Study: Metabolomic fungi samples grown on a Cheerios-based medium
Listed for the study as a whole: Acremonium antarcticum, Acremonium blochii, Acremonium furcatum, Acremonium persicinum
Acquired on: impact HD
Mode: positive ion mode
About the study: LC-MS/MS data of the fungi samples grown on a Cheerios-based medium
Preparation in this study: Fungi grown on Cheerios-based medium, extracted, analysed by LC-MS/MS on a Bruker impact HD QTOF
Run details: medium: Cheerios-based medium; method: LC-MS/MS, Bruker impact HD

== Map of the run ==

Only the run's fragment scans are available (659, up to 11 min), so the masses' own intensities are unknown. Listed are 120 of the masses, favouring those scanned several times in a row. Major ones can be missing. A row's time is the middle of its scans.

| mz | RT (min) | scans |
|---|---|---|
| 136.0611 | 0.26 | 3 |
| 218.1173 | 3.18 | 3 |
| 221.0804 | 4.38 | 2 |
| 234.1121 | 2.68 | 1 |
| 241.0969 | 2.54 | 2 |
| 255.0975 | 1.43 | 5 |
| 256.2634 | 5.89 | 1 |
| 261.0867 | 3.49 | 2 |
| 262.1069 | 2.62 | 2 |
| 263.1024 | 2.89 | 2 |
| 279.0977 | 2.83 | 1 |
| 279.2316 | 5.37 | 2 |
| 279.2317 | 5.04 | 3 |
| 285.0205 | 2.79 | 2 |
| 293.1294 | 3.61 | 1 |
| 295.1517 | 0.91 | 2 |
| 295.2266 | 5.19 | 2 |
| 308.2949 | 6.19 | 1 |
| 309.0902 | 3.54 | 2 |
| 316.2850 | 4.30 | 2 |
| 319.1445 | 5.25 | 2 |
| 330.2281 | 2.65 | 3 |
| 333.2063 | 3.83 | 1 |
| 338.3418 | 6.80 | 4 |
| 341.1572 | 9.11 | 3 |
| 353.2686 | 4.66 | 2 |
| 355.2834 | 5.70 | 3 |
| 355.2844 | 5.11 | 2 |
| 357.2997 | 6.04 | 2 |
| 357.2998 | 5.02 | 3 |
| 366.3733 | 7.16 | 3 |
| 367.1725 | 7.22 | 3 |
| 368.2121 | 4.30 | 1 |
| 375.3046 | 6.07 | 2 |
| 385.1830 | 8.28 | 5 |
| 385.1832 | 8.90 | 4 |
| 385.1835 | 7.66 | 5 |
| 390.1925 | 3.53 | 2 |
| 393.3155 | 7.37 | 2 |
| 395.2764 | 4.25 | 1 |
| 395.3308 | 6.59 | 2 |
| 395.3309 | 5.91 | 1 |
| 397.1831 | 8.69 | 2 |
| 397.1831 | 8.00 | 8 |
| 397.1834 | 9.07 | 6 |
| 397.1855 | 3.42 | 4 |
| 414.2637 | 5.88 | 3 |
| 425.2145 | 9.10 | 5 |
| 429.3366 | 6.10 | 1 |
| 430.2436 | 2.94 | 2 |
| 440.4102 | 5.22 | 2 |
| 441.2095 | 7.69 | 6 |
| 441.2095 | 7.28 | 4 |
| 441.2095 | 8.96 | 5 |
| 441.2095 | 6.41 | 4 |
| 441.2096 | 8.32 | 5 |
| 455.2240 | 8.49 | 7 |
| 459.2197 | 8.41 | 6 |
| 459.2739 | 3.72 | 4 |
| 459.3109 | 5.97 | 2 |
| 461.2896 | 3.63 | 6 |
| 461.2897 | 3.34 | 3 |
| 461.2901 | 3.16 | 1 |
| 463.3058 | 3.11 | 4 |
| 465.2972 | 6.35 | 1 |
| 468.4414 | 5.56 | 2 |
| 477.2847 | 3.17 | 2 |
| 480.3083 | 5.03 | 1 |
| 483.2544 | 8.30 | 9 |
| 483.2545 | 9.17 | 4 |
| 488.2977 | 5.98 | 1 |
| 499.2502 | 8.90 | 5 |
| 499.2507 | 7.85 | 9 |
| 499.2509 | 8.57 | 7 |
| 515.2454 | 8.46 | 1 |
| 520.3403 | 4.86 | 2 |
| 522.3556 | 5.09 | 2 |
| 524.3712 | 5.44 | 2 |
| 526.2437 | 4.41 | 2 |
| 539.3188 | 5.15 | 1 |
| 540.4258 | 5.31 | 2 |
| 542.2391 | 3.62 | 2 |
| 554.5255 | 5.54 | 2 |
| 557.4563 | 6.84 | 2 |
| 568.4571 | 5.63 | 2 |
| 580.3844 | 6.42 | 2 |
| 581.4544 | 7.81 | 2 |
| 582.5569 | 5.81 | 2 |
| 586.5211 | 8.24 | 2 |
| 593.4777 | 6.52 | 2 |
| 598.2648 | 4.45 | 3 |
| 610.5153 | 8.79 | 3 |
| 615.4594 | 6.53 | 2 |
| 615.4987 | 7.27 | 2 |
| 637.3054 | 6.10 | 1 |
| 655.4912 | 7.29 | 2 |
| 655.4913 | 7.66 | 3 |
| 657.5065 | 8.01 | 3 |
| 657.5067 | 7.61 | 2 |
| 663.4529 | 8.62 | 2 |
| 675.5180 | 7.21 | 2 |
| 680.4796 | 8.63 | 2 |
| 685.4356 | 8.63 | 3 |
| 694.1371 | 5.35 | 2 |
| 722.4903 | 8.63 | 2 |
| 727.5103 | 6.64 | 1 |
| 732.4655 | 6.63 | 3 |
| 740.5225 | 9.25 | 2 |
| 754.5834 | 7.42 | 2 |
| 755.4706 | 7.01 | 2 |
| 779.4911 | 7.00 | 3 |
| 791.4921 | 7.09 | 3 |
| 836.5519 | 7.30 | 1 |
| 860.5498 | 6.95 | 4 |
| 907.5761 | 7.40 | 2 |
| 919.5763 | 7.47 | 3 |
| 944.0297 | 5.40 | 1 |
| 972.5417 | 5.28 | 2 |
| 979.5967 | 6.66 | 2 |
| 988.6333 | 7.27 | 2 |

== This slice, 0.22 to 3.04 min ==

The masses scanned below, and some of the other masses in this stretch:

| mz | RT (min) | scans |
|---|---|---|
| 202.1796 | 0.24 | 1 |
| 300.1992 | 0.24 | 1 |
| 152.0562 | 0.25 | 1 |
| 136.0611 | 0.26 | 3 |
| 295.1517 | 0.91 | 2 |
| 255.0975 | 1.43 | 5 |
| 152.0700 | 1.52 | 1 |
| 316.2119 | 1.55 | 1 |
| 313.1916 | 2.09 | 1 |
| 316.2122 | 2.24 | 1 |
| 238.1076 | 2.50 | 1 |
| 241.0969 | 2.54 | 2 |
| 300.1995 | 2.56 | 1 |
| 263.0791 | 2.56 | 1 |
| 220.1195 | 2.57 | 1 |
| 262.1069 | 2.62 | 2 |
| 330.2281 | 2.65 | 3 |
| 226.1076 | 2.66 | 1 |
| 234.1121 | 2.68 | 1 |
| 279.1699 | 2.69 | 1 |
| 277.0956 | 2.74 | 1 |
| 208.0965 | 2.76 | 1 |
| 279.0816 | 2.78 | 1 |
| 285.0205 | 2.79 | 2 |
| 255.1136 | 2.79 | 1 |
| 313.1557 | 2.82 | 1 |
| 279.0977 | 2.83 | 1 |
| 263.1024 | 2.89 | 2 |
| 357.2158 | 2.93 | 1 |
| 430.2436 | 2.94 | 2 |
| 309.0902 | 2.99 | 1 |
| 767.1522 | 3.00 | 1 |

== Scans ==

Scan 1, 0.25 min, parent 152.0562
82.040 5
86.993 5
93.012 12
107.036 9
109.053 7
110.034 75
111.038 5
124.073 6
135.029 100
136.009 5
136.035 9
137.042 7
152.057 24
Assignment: Composition C5H6N5O+; not identified further. Class: Imidazopyrimidines. A better scan would help confirm this.
Peak assignments:
- 152.057 C5H6N5O+ precursor
- 135.029 C5H3N4O+ (NH3 lost)
- 110.034 C4H4N3O+ (CH2N2 lost)
- 82.040 C3H4N3+ (C2H2N2O lost)

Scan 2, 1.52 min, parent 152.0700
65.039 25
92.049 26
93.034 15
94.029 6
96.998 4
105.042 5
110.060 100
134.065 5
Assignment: Acetaminophen, CC(=O)Nc1ccc(O)cc1; C8H9NO2, [M+H]+. No standard was run.
Peak assignments:
- 110.060 C6H8NO+ (C2H2O lost)
- 94.029 C5H4NO+ (C3H6O lost)
- 93.034 C6H5O+ from *c1ccc(O)cc1
- 92.049 C6H6N+ (C2H4O2 lost)
- 65.039 C5H5+ (C3H5NO2 lost)
Possible structures for C8H9NO2 [M+H]+ (probability):
- 0.90 Acetaminophen, CC(=O)Nc1ccc(O)cc1
- 0.10 something else

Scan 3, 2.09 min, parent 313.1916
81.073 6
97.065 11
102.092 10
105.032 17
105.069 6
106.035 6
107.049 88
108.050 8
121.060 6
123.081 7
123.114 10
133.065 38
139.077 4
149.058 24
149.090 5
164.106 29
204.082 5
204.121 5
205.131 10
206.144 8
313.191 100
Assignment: By mass alone: 164.106 C10H14NO+, 107.049 C7H7O+, 105.069 C8H9+, 97.065 C6H9O+. Ranked ion formulas (unconfirmed): C19H25N2O2+, score 0.32.

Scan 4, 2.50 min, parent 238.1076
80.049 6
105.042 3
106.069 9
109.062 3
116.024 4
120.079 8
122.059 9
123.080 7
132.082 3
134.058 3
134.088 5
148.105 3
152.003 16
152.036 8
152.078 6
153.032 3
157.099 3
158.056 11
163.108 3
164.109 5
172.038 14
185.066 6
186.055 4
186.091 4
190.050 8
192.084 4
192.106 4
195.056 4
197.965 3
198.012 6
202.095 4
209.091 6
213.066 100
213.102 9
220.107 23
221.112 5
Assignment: Tentative composition C12H16NO4+. Some main peaks are unassigned, so the spectrum may be mixed.

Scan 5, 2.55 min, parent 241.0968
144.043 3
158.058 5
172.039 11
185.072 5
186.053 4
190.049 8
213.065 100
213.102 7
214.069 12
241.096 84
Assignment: Ion C14H13N2O2+, likely [M+H]+ of C14H12N2O2; structure open.
Peak assignments:
- 241.096 C14H13N2O2+ precursor
- 213.102 C13H13N2O+ (CO lost)
- 213.065 C12H9N2O2+ (C2H4 lost)
- 186.053 C11H8NO2+ (C3H5N lost)
- 172.039 C10H6NO2+ (C4H7N lost)

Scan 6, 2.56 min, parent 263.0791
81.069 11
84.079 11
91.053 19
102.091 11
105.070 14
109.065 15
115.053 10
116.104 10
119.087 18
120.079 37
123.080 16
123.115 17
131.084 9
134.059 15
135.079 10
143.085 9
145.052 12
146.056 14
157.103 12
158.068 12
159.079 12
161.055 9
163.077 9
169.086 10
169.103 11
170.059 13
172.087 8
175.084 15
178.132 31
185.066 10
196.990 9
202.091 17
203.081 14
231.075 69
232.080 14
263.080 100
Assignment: Elutes with scan 5, and the two masses fit one molecule, C14H12N2O2, as [M+H]+ there and [M+Na]+ here. Without that clue: By mass alone: 169.086 C9H13O3+, 143.085 C11H11+, 109.065 C7H9O+, 105.070 C8H9+, 102.091 C5H12NO+, 81.069 C6H9+.

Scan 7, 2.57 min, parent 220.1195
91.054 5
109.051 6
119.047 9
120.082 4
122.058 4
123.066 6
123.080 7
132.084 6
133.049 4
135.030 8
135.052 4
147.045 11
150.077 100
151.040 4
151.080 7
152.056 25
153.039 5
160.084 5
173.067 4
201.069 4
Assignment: Tentative composition C10H14N5O+.
Peak assignments:
- 152.056 C5H6N5O+ (C5H8 lost)
- 150.077 C6H8N5+ (C4H6O lost)
- 135.030 C5H3N4O+ (C5H11N lost)
- 91.054 C7H7+ (C3H7N5O lost)

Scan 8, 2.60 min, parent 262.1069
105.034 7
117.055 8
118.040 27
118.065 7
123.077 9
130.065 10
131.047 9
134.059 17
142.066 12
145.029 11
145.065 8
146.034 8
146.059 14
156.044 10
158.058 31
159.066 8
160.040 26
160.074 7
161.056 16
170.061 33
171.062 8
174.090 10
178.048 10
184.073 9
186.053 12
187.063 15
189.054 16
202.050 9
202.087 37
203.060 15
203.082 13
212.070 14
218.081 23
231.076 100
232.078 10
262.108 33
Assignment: Tentative composition C14H16NO4+.

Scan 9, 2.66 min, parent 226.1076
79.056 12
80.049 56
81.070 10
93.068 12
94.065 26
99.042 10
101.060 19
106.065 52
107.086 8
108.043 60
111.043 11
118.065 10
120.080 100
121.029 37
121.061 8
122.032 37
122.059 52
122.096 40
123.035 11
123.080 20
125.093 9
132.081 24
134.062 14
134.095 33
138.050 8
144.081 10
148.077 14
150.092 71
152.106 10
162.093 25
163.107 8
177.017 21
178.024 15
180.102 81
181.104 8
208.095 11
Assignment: Composition C11H16NO4+; not identified further. A better scan would help confirm this.
Peak assignments:
- 208.095 C11H14NO3+ (H2O lost)
- 152.106 C9H14NO+ (C2H2O3 lost)
- 144.081 C10H10N+
- 134.095 C9H12N+ (C2H4O4 lost)
- 132.081 C9H10N+ (C2H6O4 lost)
- 122.096 C8H12N+ (C3H4O4 lost)
- 122.059 C7H8NO+ (C4H8O3 lost)
- 120.080 C8H10N+ (C3H6O4 lost)
- 118.065 C8H8N+ (C3H8O4 lost)
- 111.043 C6H7O2+ (C5H9NO2 lost)
- 108.043 C6H6NO+ (C5H10O3 lost)
- 106.065 C7H8N+ (C4H8O4 lost)
- 101.060 C5H9O2+ (C6H7NO2 lost)
- 94.065 C6H8N+ (C5H8O4 lost)
- 81.070 C6H9+ (C5H7NO4 lost)
- 80.049 C5H6N+ (C6H10O4 lost)

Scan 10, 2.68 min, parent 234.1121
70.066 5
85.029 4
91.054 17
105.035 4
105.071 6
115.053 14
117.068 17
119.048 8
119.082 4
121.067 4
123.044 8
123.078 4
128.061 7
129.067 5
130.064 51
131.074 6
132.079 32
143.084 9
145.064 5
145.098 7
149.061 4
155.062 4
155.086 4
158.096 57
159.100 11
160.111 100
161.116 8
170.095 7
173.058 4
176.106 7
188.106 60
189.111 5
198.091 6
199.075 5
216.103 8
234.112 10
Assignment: Ion C13H16NO3+, likely [M+H]+ of C13H15NO3; structure open.
Peak assignments:
- 234.112 C13H16NO3+ precursor
- 199.075 C13H11O2+ (H2O + NH3 lost)
- 198.091 C13H12NO+ (2 H2O lost)
- 188.106 C12H14NO+ (CH2O2 lost)
- 176.106 C11H14NO+ (C2H2O2 lost)
- 170.095 C12H12N+ (CH2O2 + H2O lost)
- 160.111 C11H14N+ (C2H2O3 lost)
- 158.096 C11H12N+ (C2H4O3 lost)
- 145.064 C10H9O+ (C3H7NO2 lost)
- 143.084 C11H11+ (C2H5NO3 lost)
- 132.079 C9H10N+ (C4H6O3 lost)
- 130.064 C9H8N+ (C4H8O3 lost)
- 119.048 C8H7O+ (C5H9NO2 lost)
- 115.053 C9H7+ (C4H9NO3 lost)
- 91.054 C7H7+ (C6H9NO3 lost)
- 70.066 C4H8N+ (C9H8O3 lost)

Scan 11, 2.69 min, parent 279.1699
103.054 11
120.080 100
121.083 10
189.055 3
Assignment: [M+H]+ of C15H22N2O3; a weak lead is 2-[[(2S)-2-amino-3-phenylpropanoyl]amino]hexanoic acid, CCCCC(NC(=O)C(N)Cc1ccccc1)C(=O)O or something close to it. Class: Carboxylic acids and derivatives.
Peak assignments:
- 120.080 C8H10N+ (C7H13NO3 lost)
- 103.054 C8H7+ (C7H16N2O3 lost)

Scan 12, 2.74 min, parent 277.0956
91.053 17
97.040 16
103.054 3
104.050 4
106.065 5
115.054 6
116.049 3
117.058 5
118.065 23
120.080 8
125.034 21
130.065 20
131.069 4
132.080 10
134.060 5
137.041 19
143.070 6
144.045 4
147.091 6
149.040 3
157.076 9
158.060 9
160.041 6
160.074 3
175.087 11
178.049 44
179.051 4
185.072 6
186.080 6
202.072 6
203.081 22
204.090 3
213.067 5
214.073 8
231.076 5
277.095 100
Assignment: By mass alone: 157.076 C10H9N2+, 147.091 C9H11N2+, 132.080 C9H10N+, 130.065 C9H8N+, 125.034 C5H5N2O2+, 120.080 C8H10N+, 118.065 C8H8N+, 116.049 C8H6N+, 115.054 C9H7+, 106.065 C7H8N+, 103.054 C8H7+, 97.040 C4H5N2O+, 91.053 C7H7+.

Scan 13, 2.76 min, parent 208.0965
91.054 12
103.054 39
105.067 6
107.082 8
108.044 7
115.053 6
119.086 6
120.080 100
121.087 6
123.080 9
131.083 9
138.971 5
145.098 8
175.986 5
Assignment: Ion C11H14NO3+, likely [M+H]+ of C11H13NO3; structure open.
Peak assignments:
- 120.080 C8H10N+ (C3H4O3 lost)
- 115.053 C9H7+ (C2H7NO3 lost)
- 108.044 C6H6NO+ (C5H8O2 lost)
- 103.054 C8H7+ (C3H7NO3 lost)
- 91.054 C7H7+ (C4H7NO3 lost)
Possible structures for C11H13NO3 [M+H]+ (probability):
- 0.17 N-acetylphenylalanine, CC(=O)NC(Cc1ccccc1)C(=O)O
- 0.83 something else

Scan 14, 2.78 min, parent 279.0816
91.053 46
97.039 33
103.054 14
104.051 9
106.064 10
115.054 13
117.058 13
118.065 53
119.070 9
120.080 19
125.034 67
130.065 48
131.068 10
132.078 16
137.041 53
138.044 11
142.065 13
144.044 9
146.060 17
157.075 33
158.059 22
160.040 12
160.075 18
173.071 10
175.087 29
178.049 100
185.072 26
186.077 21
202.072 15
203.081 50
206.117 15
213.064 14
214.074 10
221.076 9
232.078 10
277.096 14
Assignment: By mass alone: 125.034 C5H5N2O2+, 115.054 C9H7+, 103.054 C8H7+, 97.039 C4H5N2O+, 91.053 C7H7+.

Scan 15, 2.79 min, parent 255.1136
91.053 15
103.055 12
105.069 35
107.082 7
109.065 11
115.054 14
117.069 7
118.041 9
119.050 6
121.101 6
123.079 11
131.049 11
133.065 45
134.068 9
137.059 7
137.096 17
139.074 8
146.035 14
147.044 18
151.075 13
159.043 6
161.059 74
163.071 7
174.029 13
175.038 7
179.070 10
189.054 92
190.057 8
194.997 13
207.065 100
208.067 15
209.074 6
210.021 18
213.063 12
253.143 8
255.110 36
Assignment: By mass alone: 121.101 C9H13+, 117.069 C9H9+, 115.054 C9H7+, 109.065 C7H9O+.

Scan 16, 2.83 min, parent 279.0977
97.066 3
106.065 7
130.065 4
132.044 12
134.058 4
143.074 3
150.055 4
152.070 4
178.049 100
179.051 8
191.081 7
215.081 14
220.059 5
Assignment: Ion C13H15N2O5+, likely [M+H]+ of C13H14N2O5; structure open.
Peak assignments:
- 220.059 C11H10NO4+ (C2H5NO lost)
- 215.081 C12H11N2O2+ (CH2O2 + H2O lost)
- 191.081 C10H11N2O2+ (C3H4O3 lost)
- 178.049 C9H8NO3+ (C4H7NO2 lost)
- 152.070 C8H10NO2+ (C5H5NO3 lost)
- 132.044 C8H6NO+ (C5H9NO4 lost)
- 106.065 C7H8N+ (C6H7NO5 lost)

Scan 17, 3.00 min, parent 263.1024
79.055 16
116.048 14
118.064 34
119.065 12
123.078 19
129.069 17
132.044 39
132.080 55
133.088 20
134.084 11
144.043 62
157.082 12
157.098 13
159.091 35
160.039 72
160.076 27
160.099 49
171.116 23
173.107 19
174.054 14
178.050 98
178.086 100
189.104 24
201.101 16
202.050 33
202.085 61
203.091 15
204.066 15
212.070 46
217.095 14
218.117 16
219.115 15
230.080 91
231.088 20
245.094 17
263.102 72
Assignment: Tentative composition C13H15N2O4+.
Peak assignments:
- 263.102 C13H15N2O4+ precursor
- 202.085 C12H12NO2+ (CH3NO2 lost)
- 202.050 C11H8NO3+ (C2H7NO lost)
- 201.101 C12H13N2O+ (CH2O3 lost)
- 178.086 C10H12NO2+ (C3H3NO2 lost)
- 178.050 C9H8NO3+ (C4H7NO lost)
- 174.054 C10H8NO2+ (C3H7NO2 lost)
- 173.107 C11H13N2+ (C2H2O4 lost)
- 160.099 C10H12N2+•
- 160.039 C9H6NO2+ (C4H9NO2 lost)
- 159.091 C10H11N2+ (C3H4O4 lost)
- 144.043 C9H6NO+ (C4H9NO3 lost)
- 133.088 C9H11N+•
- 132.080 C9H10N+ (C4H5NO4 lost)
- 132.044 C8H6NO+ (C5H9NO3 lost)
- 129.069 C10H9+ (C3H6N2O4 lost)
- 118.064 C8H8N+ (C5H7NO4 lost)
- 116.048 C8H6N+ (C5H9NO4 lost)

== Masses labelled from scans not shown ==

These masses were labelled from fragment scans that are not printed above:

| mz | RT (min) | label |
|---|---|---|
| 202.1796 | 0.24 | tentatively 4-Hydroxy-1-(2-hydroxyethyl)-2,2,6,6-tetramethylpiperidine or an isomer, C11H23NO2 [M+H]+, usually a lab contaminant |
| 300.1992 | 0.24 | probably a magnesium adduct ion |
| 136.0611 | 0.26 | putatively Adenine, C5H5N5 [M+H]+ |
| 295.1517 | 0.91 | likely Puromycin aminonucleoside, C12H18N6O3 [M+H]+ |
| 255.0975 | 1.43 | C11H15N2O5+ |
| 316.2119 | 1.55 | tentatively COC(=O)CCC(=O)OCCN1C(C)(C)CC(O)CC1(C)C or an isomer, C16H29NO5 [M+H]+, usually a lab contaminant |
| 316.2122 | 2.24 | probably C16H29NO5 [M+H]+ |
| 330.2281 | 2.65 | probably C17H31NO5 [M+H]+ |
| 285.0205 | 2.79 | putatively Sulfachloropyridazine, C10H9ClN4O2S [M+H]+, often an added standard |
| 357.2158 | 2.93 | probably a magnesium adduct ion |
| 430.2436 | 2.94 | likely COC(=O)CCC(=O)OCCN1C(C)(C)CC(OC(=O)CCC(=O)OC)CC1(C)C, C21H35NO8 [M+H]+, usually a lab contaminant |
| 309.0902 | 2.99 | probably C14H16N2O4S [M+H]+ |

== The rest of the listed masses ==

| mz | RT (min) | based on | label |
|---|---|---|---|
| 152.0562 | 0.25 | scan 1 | probably C5H6N5O+ |
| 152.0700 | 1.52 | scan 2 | Acetaminophen, C8H9NO2 [M+H]+ |
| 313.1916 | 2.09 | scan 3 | unknown |
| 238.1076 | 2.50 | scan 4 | tentatively C12H16NO4+ (the spectrum may be mixed) |
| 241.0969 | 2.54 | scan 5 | probably C14H12N2O2 [M+H]+ |
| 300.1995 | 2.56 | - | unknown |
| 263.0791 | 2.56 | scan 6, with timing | probably [M+Na]+ of the molecule that gives 241.0969 (C14H12N2O2) |
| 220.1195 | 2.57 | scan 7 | tentatively C10H14N5O+ |
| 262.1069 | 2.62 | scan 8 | tentatively C14H16NO4+ |
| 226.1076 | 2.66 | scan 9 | probably C11H16NO4+ |
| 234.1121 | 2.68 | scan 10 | probably C13H15NO3 [M+H]+ |
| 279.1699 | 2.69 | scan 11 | tentatively 2-[[(2S)-2-amino-3-phenylpropanoyl]amino]hexanoic acid or an isomer, C15H22N2O3 [M+H]+ |
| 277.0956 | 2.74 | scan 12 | unknown |
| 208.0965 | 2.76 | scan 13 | probably C11H13NO3 [M+H]+ |
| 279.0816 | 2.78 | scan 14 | unknown |
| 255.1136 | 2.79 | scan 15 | unknown |
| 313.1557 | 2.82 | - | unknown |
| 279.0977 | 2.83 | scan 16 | probably C13H14N2O5 [M+H]+ |
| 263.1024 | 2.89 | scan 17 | tentatively C13H15N2O4+ |
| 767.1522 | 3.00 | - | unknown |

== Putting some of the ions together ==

- At 2.54 min, 2 masses probably come from one molecule, C14H12N2O2: 241.0969 [M+H]+ and 263.0791 [M+Na]+.